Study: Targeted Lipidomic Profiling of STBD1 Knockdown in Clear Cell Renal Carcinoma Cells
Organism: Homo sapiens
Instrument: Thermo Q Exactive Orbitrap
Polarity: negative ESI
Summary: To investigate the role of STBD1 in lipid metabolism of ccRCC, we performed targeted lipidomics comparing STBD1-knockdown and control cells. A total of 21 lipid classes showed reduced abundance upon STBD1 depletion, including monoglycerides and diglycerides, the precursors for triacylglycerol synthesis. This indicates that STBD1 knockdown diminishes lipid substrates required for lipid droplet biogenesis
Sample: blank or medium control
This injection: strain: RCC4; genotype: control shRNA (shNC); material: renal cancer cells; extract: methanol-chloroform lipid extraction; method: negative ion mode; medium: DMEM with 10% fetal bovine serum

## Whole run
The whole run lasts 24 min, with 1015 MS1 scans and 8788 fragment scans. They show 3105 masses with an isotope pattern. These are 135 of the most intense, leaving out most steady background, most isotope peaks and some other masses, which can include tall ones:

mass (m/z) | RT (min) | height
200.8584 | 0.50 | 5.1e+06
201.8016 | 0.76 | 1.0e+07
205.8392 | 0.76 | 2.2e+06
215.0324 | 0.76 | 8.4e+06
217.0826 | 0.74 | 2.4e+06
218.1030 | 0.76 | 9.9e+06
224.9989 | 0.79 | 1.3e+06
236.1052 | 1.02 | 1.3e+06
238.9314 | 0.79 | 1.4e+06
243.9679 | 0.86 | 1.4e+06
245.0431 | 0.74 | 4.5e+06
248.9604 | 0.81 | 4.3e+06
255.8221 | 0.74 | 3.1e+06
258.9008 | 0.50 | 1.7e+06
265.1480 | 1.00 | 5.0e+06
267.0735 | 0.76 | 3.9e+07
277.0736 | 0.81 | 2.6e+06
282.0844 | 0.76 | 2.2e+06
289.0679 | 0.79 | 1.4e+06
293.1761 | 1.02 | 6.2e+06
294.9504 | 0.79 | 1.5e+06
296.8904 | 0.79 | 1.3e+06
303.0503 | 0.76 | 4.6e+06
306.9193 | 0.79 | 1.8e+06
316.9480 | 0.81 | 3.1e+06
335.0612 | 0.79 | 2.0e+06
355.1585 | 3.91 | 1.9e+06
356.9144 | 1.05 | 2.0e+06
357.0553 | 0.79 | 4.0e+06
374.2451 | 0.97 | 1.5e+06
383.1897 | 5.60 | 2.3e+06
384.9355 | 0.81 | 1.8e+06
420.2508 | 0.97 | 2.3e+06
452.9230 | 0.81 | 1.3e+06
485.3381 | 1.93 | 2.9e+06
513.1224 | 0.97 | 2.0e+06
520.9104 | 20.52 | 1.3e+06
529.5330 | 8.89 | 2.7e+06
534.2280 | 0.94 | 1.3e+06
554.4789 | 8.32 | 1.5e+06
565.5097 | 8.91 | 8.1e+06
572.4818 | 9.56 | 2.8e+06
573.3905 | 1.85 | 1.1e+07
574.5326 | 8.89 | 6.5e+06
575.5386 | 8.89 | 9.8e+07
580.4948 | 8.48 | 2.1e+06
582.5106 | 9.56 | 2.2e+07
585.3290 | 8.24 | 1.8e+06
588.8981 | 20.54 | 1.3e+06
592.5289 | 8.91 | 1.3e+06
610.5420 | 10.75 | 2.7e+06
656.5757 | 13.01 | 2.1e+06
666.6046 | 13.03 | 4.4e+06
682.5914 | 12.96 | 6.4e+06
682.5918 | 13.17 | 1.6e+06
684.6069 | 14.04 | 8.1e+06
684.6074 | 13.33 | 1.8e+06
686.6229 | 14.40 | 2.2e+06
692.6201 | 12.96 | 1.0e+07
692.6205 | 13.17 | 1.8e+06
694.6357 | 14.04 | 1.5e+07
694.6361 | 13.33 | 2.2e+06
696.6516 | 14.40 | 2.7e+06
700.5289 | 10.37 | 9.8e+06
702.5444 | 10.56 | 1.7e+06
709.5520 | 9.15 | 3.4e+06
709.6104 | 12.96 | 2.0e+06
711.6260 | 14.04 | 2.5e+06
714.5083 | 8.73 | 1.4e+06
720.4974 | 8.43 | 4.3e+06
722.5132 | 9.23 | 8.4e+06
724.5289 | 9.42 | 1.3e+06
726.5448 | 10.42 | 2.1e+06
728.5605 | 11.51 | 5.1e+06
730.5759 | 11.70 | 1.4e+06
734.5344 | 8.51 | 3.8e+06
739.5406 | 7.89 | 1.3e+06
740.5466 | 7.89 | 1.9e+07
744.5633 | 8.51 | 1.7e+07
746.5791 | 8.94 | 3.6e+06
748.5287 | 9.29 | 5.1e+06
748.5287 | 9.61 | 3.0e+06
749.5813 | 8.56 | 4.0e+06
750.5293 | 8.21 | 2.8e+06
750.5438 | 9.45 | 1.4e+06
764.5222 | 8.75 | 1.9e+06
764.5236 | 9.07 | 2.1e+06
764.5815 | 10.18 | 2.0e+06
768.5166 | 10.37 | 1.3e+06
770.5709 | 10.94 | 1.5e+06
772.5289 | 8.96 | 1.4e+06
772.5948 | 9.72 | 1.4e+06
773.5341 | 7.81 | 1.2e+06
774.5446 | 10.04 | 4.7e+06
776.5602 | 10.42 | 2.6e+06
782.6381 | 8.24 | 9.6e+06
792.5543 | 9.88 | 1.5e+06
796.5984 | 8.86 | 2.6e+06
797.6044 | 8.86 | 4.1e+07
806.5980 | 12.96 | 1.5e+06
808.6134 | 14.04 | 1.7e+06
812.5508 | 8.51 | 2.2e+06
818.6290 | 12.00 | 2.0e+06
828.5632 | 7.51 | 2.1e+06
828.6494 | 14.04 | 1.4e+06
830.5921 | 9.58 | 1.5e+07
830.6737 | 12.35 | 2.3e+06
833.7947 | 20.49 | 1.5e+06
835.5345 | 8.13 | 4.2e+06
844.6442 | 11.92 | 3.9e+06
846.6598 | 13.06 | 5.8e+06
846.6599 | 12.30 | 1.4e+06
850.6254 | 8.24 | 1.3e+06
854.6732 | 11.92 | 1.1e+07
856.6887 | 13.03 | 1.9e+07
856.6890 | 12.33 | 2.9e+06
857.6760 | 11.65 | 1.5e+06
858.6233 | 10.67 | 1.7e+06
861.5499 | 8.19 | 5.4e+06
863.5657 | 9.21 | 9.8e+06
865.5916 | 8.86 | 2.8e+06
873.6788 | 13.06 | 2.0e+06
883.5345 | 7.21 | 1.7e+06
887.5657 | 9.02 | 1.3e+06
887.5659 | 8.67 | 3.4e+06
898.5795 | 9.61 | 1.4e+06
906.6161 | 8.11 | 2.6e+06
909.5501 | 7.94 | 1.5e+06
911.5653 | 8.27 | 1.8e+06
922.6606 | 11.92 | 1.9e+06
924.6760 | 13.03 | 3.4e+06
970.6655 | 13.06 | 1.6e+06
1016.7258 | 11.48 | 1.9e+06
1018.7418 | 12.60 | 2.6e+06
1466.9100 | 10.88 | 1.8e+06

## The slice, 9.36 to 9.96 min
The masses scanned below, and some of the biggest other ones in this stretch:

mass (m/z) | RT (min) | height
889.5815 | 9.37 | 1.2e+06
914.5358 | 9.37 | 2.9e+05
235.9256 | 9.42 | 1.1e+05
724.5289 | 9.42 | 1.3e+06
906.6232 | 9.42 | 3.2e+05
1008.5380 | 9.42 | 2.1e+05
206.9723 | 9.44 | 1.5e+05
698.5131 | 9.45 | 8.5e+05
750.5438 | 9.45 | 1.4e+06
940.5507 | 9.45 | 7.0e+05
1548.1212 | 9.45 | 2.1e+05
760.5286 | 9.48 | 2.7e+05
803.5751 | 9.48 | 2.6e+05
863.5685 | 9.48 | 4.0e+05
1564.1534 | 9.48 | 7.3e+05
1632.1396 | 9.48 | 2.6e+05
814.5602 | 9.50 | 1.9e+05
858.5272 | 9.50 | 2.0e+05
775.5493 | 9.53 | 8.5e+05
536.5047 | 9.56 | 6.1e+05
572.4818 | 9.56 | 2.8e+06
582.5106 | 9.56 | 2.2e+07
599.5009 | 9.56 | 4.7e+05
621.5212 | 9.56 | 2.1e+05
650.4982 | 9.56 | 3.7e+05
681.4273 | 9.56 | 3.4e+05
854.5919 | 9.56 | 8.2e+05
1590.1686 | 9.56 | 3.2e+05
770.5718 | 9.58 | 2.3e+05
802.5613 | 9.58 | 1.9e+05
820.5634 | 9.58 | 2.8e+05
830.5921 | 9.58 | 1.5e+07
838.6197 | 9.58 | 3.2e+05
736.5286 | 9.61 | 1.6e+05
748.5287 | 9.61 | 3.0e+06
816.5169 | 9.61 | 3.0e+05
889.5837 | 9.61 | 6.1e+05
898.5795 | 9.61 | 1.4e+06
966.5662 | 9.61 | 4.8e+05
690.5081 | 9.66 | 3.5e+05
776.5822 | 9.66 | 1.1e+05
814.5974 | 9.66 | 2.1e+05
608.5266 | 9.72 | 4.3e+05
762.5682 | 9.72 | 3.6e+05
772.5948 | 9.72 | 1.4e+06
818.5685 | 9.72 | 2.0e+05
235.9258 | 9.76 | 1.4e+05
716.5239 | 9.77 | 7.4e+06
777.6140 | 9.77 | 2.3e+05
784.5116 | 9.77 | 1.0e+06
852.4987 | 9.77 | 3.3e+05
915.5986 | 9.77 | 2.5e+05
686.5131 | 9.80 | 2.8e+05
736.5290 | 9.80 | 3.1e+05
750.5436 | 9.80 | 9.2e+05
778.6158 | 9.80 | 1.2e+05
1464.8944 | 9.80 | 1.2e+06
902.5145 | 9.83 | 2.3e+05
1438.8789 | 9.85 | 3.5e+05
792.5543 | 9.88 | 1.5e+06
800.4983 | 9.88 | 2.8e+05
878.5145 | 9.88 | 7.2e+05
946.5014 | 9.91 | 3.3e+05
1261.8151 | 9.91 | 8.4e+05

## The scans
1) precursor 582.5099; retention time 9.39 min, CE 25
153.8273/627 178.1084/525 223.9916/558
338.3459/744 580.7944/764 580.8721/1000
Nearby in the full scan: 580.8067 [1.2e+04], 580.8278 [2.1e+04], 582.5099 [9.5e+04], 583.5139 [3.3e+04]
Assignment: Ion formula probably C35H68NO5-. A better scan would help confirm this. Some main peaks are unassigned, so the spectrum may be mixed.

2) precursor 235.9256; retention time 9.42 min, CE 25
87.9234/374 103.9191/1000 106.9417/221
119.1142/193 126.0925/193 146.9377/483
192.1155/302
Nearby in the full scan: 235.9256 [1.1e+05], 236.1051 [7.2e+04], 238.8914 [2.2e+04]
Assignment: Reads as inorganic or metal-containing ion. Estimated probability 0.80.

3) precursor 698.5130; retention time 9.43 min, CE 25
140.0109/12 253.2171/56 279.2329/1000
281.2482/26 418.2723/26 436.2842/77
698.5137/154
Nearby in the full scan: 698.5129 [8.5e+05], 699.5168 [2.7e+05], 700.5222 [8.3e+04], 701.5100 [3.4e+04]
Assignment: Likely formula C39H74NO7P ([M-H]-, ion C39H73NO7P-). Estimated probability 0.99.
Assigned peaks:
698.5137 = C39H73NO7P- precursor
436.2842 = C21H43NO6P-
279.2329 = C18H31O2-
253.2171 = C16H29O2-

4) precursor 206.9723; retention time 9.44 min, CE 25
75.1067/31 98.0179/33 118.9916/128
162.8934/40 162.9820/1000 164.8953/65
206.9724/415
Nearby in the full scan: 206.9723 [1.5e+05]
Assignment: Reads as inorganic or metal-containing ion. Estimated probability 0.80.

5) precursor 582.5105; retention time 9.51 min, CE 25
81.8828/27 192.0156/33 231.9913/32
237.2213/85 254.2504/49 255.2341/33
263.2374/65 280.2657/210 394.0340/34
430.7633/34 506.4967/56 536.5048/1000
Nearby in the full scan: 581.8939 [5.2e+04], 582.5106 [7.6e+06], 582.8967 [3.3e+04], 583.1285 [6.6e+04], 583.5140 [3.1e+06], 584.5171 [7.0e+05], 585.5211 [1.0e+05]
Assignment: Composition C35H68NO5-; not identified further. Estimated probability 1.00. Class: Sphingolipids.
Assigned peaks:
536.5048 = C34H66NO3- loss of CH2O2
263.2374 = C18H31O-

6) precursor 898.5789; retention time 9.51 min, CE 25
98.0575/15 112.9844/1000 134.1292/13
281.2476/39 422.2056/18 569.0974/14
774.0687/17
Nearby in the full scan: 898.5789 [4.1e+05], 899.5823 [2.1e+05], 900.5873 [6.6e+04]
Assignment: Composition C46H86NNaO12P-; not identified further. This ion alone may not settle the call.

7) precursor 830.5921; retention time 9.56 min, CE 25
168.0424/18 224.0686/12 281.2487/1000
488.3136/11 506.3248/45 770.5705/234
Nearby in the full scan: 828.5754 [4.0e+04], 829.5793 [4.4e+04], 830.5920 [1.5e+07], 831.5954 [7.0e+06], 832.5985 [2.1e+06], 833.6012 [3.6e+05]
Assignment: The fragments point to phosphatidylcholine: PC 18:1_18:1, C44H84NO8P, [M+HCOO]-.
Assigned peaks:
770.5705 = C43H81NO8P- loss of C2H4O2
506.3248 = C25H49NO7P-
281.2487 = C18H33O2-

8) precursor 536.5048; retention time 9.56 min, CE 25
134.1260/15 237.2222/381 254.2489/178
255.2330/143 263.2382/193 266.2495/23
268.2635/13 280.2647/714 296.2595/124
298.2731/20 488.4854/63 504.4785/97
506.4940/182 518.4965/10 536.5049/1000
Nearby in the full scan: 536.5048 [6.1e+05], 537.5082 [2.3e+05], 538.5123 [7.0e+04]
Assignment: Comes out with scan 1, and the two masses fit one molecule, C34H67NO3, as [M+HCOO]- there and [M-H]- here. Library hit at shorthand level: Cer 34:1;O2 | C34H67NO3 | [M-H]-. Only the total of carbons and double bonds is known. Compound class: ceramide.
Assigned peaks:
536.5049 = C34H66NO3- precursor
506.4940 = C33H64NO2- loss of CH2O
504.4785 = C33H62NO2- loss of CH4O
296.2595 = C18H34NO2-
280.2647 = C18H34NO-
263.2382 = C18H31O-
255.2330 = C16H31O2-
254.2489 = C16H32NO-
237.2222 = C16H29O-

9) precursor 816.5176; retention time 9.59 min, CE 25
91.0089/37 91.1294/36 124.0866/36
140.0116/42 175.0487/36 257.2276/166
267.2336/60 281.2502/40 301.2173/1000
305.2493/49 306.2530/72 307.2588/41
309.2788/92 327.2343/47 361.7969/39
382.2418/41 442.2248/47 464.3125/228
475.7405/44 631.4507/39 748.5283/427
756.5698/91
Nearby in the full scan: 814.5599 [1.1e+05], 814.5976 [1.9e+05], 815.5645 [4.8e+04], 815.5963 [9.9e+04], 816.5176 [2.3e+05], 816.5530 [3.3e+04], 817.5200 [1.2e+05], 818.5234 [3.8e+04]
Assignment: Probably PE O-38:6, C43H76NO7P, as [M-H+HCOONa]-. This ion alone may not settle the call. Estimated probability 0.78.
Assigned peaks:
748.5283 = C43H75NO7P- loss of CHNaO2
464.3125 = C21H48NNaO6P-
309.2788 = C20H37O2-
305.2493 = C20H33O2-
301.2173 = C20H29O2-
267.2336 = C17H31O2-
257.2276 = C19H29-

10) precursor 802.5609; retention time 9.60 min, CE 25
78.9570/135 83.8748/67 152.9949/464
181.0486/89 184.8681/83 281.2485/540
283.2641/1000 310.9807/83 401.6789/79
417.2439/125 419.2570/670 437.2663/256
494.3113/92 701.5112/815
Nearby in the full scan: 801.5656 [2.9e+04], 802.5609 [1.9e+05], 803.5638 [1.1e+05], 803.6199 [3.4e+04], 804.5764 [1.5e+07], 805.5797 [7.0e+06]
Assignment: Likely formula C43H82NO10P ([M-H]-, ion C43H81NO10P-). Estimated probability 0.94. Class: Glycerophospholipids.
Assigned peaks:
701.5112 = C39H74O8P-
494.3113 = C27H44NO7-
437.2663 = C21H42O7P-
419.2570 = C21H40O6P-
417.2439 = C28H33O3-
283.2641 = C18H35O2-
281.2485 = C18H33O2-
152.9949 = C3H6O5P-

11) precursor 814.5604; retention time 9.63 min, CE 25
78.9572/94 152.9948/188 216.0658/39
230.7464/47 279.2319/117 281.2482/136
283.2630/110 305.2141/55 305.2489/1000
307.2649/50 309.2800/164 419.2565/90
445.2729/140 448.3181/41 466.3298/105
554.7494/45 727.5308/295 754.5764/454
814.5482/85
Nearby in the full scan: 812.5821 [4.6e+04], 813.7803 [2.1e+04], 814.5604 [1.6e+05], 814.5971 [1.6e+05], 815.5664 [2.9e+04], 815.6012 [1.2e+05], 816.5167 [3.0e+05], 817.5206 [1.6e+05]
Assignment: [M-H]- of PS 38:2, C44H82NO10P. Estimated probability 0.91.
Assigned peaks:
466.3298 = C23H49NO6P-
445.2729 = C23H42O6P-
419.2565 = C21H40O6P-
309.2800 = C20H37O2-
307.2649 = C20H35O2-
305.2489 = C20H33O2-
281.2482 = C18H33O2-
279.2319 = C18H31O2-

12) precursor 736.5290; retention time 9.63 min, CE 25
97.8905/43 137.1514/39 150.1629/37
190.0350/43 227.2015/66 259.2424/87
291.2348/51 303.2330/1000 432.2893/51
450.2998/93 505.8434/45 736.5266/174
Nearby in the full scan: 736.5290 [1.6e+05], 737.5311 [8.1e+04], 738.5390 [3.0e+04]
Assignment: Ion formula probably C42H75NO7P-.
Assigned peaks:
736.5266 = C42H75NO7P- precursor
450.2998 = C22H45NO6P-
432.2893 = C22H43NO5P-
303.2330 = C20H31O2-
259.2424 = C19H31-
227.2015 = C14H27O2-

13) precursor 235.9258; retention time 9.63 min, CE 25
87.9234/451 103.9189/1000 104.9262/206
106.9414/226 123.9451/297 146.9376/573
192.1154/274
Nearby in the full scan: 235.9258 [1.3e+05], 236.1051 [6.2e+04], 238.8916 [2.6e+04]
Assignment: Reads as inorganic or metal-containing ion. Estimated probability 0.80.

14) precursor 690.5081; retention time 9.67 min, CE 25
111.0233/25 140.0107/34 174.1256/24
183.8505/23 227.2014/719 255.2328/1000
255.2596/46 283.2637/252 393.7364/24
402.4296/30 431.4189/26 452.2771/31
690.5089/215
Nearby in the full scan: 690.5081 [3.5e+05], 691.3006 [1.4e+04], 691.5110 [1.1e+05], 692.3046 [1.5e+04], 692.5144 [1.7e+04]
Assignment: Fragments are those of a phosphatidylethanolamine. Mass fits PE 16:0_16:0, C37H74NO8P, as [M-H]-. Branching and the place of the chain on the backbone are not determined.
Assigned peaks:
690.5089 = C37H73NO8P- precursor
283.2637 = C18H35O2-
255.2328 = C16H31O2-
227.2014 = C14H27O2-

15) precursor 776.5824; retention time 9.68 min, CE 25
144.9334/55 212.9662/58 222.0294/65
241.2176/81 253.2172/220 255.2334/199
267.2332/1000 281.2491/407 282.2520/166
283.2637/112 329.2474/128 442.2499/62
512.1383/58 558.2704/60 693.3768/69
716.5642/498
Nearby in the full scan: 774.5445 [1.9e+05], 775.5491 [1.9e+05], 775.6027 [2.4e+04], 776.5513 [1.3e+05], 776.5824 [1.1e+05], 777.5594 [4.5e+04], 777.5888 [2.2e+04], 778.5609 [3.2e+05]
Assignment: Composition C42H83NO9P-; not identified further. Estimated probability 0.99. Class: Glycerophospholipids.
Assigned peaks:
283.2637 = C18H35O2-
281.2491 = C18H33O2-
267.2332 = C17H31O2-
255.2334 = C16H31O2-
253.2172 = C16H29O2-
241.2176 = C15H29O2-

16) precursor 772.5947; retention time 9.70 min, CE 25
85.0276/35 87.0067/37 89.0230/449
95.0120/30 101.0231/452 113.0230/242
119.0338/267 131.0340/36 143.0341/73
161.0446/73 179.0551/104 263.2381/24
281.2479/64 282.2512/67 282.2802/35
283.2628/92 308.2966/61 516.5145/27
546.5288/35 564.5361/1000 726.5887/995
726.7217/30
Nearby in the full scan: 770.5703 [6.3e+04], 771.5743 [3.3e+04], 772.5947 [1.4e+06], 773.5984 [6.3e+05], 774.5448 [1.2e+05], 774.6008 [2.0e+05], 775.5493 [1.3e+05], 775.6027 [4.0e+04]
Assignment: Composition C43H82NO10-; not identified further. Estimated probability 0.96.
Assigned peaks:
726.5887 = C42H80NO8- loss of CH2O2
564.5361 = C36H70NO3-
308.2966 = C20H38NO-
281.2479 = C18H33O2-
179.0551 = C6H11O6-
161.0446 = C6H9O5-
143.0341 = C6H7O4-

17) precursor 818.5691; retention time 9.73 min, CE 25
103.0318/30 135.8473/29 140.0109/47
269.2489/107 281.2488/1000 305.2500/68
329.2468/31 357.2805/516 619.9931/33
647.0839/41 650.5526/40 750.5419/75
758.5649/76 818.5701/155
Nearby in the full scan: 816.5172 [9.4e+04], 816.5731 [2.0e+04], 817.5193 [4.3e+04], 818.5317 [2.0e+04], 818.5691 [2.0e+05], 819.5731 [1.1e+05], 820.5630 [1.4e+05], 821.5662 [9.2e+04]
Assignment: The fragments point to phosphatidylethanolamine: PE 18:1_24:5, C47H82NO8P, [M-H]-.
Assigned peaks:
818.5701 = C47H81NO8P- precursor
750.5419 = C43H77NO7P- loss of C4H4O
650.5526 = C43H72NO3-
357.2805 = C24H37O2-
281.2488 = C18H33O2-
269.2489 = C17H33O2-
140.0109 = C2H7NO4P-

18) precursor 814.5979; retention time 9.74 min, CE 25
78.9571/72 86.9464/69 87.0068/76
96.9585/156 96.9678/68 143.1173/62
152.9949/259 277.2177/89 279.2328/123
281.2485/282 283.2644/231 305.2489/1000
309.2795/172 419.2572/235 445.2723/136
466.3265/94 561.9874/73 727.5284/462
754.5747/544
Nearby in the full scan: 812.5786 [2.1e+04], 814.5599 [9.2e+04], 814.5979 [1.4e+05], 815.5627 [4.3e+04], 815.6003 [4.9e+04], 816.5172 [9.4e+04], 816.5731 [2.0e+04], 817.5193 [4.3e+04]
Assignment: Tentatively the lipid PC O-36:3 (C44H84NO7P, [M+HCOO]-). Estimated probability 0.54.
Assigned peaks:
754.5747 = C43H81NO7P- loss of C2H4O2
727.5284 = C41H76O8P- loss of C4H9NO
445.2723 = C23H42O6P-
419.2572 = C21H40O6P-
309.2795 = C20H37O2-
305.2489 = C20H33O2-
283.2644 = C18H35O2-
281.2485 = C18H33O2-
279.2328 = C18H31O2-
277.2177 = C18H29O2-
152.9949 = C3H6O5P-

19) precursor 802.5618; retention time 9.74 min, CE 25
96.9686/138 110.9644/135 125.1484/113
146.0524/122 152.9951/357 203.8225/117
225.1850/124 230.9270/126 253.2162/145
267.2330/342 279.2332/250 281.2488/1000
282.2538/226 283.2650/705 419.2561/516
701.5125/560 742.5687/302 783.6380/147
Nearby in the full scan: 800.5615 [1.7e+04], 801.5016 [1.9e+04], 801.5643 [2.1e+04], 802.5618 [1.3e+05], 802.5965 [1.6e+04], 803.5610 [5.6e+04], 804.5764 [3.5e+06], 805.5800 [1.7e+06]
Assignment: Likely formula C43H82NO10P ([M-H]-, ion C43H81NO10P-). Estimated probability 0.91. Class: Glycerophospholipids.
Assigned peaks:
701.5125 = C39H74O8P-
419.2561 = C21H40O6P-
283.2650 = C18H35O2-
281.2488 = C18H33O2-
279.2332 = C18H31O2-
267.2330 = C17H31O2-
253.2162 = C16H29O2-
225.1850 = C14H25O2-
152.9951 = C3H6O5P-
96.9686 = H2O4P-

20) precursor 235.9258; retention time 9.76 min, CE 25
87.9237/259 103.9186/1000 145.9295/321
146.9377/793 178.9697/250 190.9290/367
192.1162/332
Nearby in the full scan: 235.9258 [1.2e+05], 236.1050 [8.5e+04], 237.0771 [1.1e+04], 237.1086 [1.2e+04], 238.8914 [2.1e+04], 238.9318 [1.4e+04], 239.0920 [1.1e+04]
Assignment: Reads as inorganic or metal-containing ion. Estimated probability 0.80.

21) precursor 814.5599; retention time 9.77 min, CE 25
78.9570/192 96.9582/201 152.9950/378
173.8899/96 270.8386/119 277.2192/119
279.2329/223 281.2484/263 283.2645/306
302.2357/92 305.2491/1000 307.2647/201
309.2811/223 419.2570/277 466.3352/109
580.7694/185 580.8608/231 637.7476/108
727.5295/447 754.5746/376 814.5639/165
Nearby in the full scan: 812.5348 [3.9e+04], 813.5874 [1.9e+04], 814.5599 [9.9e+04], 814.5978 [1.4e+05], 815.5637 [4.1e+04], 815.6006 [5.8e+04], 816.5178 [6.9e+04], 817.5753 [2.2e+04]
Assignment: Probably PS 38:2, C44H82NO10P, as [M-H]-. Estimated probability 0.88. The spectrum may be mixed.
Assigned peaks:
814.5639 = C44H81NO10P- precursor
727.5295 = C41H76O8P- loss of C3H5NO2
419.2570 = C21H40O6P-
307.2647 = C20H35O2-
305.2491 = C20H33O2-
283.2645 = C18H35O2-
281.2484 = C18H33O2-
279.2329 = C18H31O2-
152.9950 = C3H6O5P-

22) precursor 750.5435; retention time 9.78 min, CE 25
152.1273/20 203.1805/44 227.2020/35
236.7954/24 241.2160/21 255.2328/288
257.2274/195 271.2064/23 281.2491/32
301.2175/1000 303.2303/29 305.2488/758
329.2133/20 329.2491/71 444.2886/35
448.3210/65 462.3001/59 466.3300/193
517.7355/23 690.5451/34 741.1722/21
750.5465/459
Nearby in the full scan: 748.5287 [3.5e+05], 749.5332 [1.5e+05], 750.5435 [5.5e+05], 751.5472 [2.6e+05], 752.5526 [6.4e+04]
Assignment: [M-H]- of PE O-38:5, C43H78NO7P. Estimated probability 0.93.
Assigned peaks:
750.5465 = C43H77NO7P- precursor
466.3300 = C23H49NO6P-
462.3001 = C23H45NO6P-
329.2491 = C22H33O2-
305.2488 = C20H33O2-
301.2175 = C20H29O2-
257.2274 = C19H29-
255.2328 = C16H31O2-
203.1805 = C15H23-

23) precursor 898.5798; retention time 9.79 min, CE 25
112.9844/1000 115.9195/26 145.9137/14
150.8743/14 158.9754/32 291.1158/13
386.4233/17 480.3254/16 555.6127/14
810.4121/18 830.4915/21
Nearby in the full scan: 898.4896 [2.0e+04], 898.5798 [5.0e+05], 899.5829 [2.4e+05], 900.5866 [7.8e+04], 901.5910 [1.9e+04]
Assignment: This mass peaks at the same time as that of scan 7, and the two masses fit one molecule, C44H84NO8P, as [M+HCOO]- there and [M+HCOO+HCOONa]- here. The ion is then C46H86NNaO12P-.

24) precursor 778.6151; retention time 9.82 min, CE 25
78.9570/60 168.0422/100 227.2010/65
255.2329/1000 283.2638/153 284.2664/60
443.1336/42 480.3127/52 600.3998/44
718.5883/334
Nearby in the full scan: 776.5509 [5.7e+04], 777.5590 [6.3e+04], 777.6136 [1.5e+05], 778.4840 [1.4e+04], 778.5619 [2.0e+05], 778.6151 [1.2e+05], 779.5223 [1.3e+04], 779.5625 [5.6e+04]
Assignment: Probably SM 36:0;O2, C41H85N2O6P, as [M+HCOO]-. The selected precursor is its M+1 isotope peak. Estimated probability 0.84. The spectrum may be mixed.

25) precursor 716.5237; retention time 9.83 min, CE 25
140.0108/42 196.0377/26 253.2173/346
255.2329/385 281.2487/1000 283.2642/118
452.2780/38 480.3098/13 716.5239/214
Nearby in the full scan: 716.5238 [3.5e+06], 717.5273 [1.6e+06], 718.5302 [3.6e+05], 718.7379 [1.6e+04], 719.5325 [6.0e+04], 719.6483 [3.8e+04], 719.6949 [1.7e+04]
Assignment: PE 16:0_18:1, C39H76NO8P, [M-H]-; phosphatidylethanolamine by its class-specific fragments.
Assigned peaks:
716.5239 = C39H75NO8P- precursor
283.2642 = C18H35O2-
281.2487 = C18H33O2-
255.2329 = C16H31O2-
253.2173 = C16H29O2-
140.0108 = C2H7NO4P-

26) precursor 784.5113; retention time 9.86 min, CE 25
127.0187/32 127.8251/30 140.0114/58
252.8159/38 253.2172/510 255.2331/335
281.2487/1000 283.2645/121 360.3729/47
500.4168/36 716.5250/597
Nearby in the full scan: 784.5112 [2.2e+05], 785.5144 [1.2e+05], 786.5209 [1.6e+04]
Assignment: Elutes with scan 25, and the two masses fit one molecule, C39H76NO8P, as [M-H]- there and [M-H+HCOONa]- here. Probably PE 34:1, C39H76NO8P, as [M-H+HCOONa]-. This ion alone may not settle the call. Estimated probability 0.85.
Assigned peaks:
716.5250 = C39H75NO8P- loss of CHNaO2
283.2645 = C18H35O2-
281.2487 = C18H33O2-
255.2331 = C16H31O2-
253.2172 = C16H29O2-

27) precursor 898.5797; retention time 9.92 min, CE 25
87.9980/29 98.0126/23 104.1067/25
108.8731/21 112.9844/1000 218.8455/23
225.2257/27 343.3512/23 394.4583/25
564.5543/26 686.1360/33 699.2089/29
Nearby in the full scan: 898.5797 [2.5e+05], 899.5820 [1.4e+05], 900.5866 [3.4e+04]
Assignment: This mass peaks at the same time as that of scan 7, and together they fit one molecule, C44H84NO8P, as [M+HCOO]- there and [M+HCOO+HCOONa]- here. The ion is then C46H86NNaO12P-.

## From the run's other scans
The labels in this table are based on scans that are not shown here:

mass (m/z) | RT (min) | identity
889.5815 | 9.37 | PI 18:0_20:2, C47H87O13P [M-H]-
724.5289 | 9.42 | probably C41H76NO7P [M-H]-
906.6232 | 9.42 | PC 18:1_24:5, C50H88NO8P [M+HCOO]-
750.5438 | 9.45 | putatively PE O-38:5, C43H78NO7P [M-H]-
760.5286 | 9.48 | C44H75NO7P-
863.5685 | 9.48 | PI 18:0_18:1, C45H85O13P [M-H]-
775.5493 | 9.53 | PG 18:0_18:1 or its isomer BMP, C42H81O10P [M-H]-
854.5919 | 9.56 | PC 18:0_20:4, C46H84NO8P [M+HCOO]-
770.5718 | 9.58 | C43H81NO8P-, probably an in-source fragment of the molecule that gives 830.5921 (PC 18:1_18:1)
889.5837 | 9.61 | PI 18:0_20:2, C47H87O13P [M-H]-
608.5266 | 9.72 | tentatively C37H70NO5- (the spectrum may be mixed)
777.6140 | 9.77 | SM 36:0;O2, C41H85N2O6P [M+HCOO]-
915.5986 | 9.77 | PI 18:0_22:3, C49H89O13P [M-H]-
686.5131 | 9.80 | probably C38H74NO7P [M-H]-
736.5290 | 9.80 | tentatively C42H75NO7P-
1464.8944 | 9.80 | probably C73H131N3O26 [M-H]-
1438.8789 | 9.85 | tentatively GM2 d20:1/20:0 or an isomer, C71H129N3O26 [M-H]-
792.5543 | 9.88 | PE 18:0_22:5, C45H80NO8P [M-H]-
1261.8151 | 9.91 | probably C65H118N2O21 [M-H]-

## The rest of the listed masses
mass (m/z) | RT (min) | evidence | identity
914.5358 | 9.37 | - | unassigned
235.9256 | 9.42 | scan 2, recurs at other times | probably an inorganic or metal-containing ion (perhaps background, or a peak's tail)
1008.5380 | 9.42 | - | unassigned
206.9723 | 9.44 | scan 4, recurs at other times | probably an inorganic or metal-containing ion (perhaps background, or a peak's tail)
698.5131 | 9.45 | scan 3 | probably C39H74NO7P [M-H]-
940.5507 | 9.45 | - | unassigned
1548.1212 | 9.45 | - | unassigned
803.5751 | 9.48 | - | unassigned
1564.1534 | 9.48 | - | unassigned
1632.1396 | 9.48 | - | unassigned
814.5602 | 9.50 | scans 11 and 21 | PS 38:2, C44H82NO10P [M-H]-
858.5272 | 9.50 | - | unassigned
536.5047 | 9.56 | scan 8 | putatively Cer 34:1;O2, C34H67NO3 [M-H]-
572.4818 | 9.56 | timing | probably [M+Cl]- of the molecule that gives 536.5047 (putatively Cer 34:1;O2)
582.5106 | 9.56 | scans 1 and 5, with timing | probably [M+HCOO]- of the molecule that gives 536.5047 (putatively Cer 34:1;O2)
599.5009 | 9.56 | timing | probably [M+NO3]- of the molecule that gives 536.5047 (putatively Cer 34:1;O2)
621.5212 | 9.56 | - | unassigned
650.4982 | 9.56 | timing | probably [M+CF3COO]- of the molecule that gives 536.5047 (putatively Cer 34:1;O2)
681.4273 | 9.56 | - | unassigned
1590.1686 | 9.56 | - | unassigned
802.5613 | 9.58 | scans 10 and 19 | probably C43H82NO10P [M-H]-
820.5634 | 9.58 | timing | probably [M+Cl]- of the molecule that gives 830.5921 (PC 18:1_18:1)
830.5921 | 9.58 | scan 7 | PC 18:1_18:1, C44H84NO8P [M+HCOO]-
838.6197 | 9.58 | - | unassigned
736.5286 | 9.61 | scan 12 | tentatively C42H75NO7P-
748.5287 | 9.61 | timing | probably [M-H]- of the molecule that gives 816.5169 (likely PE O-38:6)
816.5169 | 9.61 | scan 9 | likely PE O-38:6, C43H76NO7P [M-H+HCOONa]-
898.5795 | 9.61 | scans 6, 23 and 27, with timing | probably [M+HCOO+HCOONa]- of the molecule that gives 830.5921 (PC 18:1_18:1)
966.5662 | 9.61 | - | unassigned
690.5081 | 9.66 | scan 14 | PE 16:0_16:0, C37H74NO8P [M-H]-
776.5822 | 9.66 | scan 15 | C42H83NO9P-
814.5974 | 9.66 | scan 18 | tentatively PC O-36:3, C44H84NO7P [M+HCOO]-
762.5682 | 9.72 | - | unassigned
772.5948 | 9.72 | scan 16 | C43H82NO10-
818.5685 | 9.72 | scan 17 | PE 18:1_24:5, C47H82NO8P [M-H]-
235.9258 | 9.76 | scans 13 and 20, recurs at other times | probably an inorganic or metal-containing ion (perhaps background, or a peak's tail)
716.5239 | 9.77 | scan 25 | PE 16:0_18:1, C39H76NO8P [M-H]-
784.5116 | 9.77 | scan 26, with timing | probably [M-H+HCOONa]- of the molecule that gives 716.5239 (PE 16:0_18:1)
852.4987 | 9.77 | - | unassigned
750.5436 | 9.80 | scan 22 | PE O-38:5, C43H78NO7P [M-H]-
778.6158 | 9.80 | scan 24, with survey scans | probably an isotope peak of 777.6140
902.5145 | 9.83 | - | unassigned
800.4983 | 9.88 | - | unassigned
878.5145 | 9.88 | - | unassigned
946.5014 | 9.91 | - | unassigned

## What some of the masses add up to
- At 9.56 min, 5 masses probably come from one molecule, putatively Cer 34:1;O2 (C34H67NO3): 536.5047 [M-H]-, 582.5106 [M+HCOO]-, 572.4818 [M+Cl]-, 599.5009 [M+NO3]- and 650.4982 [M+CF3COO]-.
- At 9.58 min, 4 masses probably come from one molecule, PC 18:1_18:1 (C44H84NO8P): 830.5921 [M+HCOO]-, 820.5634 [M+Cl]-, 898.5795 [M+HCOO+HCOONa]- and 770.5718 fragment.
- At 9.61 min, 2 masses probably come from one molecule, likely PE O-38:6 (C43H76NO7P): 816.5169 [M-H+HCOONa]- and 748.5287 [M-H]-.
- At 9.77 min, 2 masses probably come from one molecule, PE 16:0_18:1 (C39H76NO8P): 716.5239 [M-H]- and 784.5116 [M-H+HCOONa]-.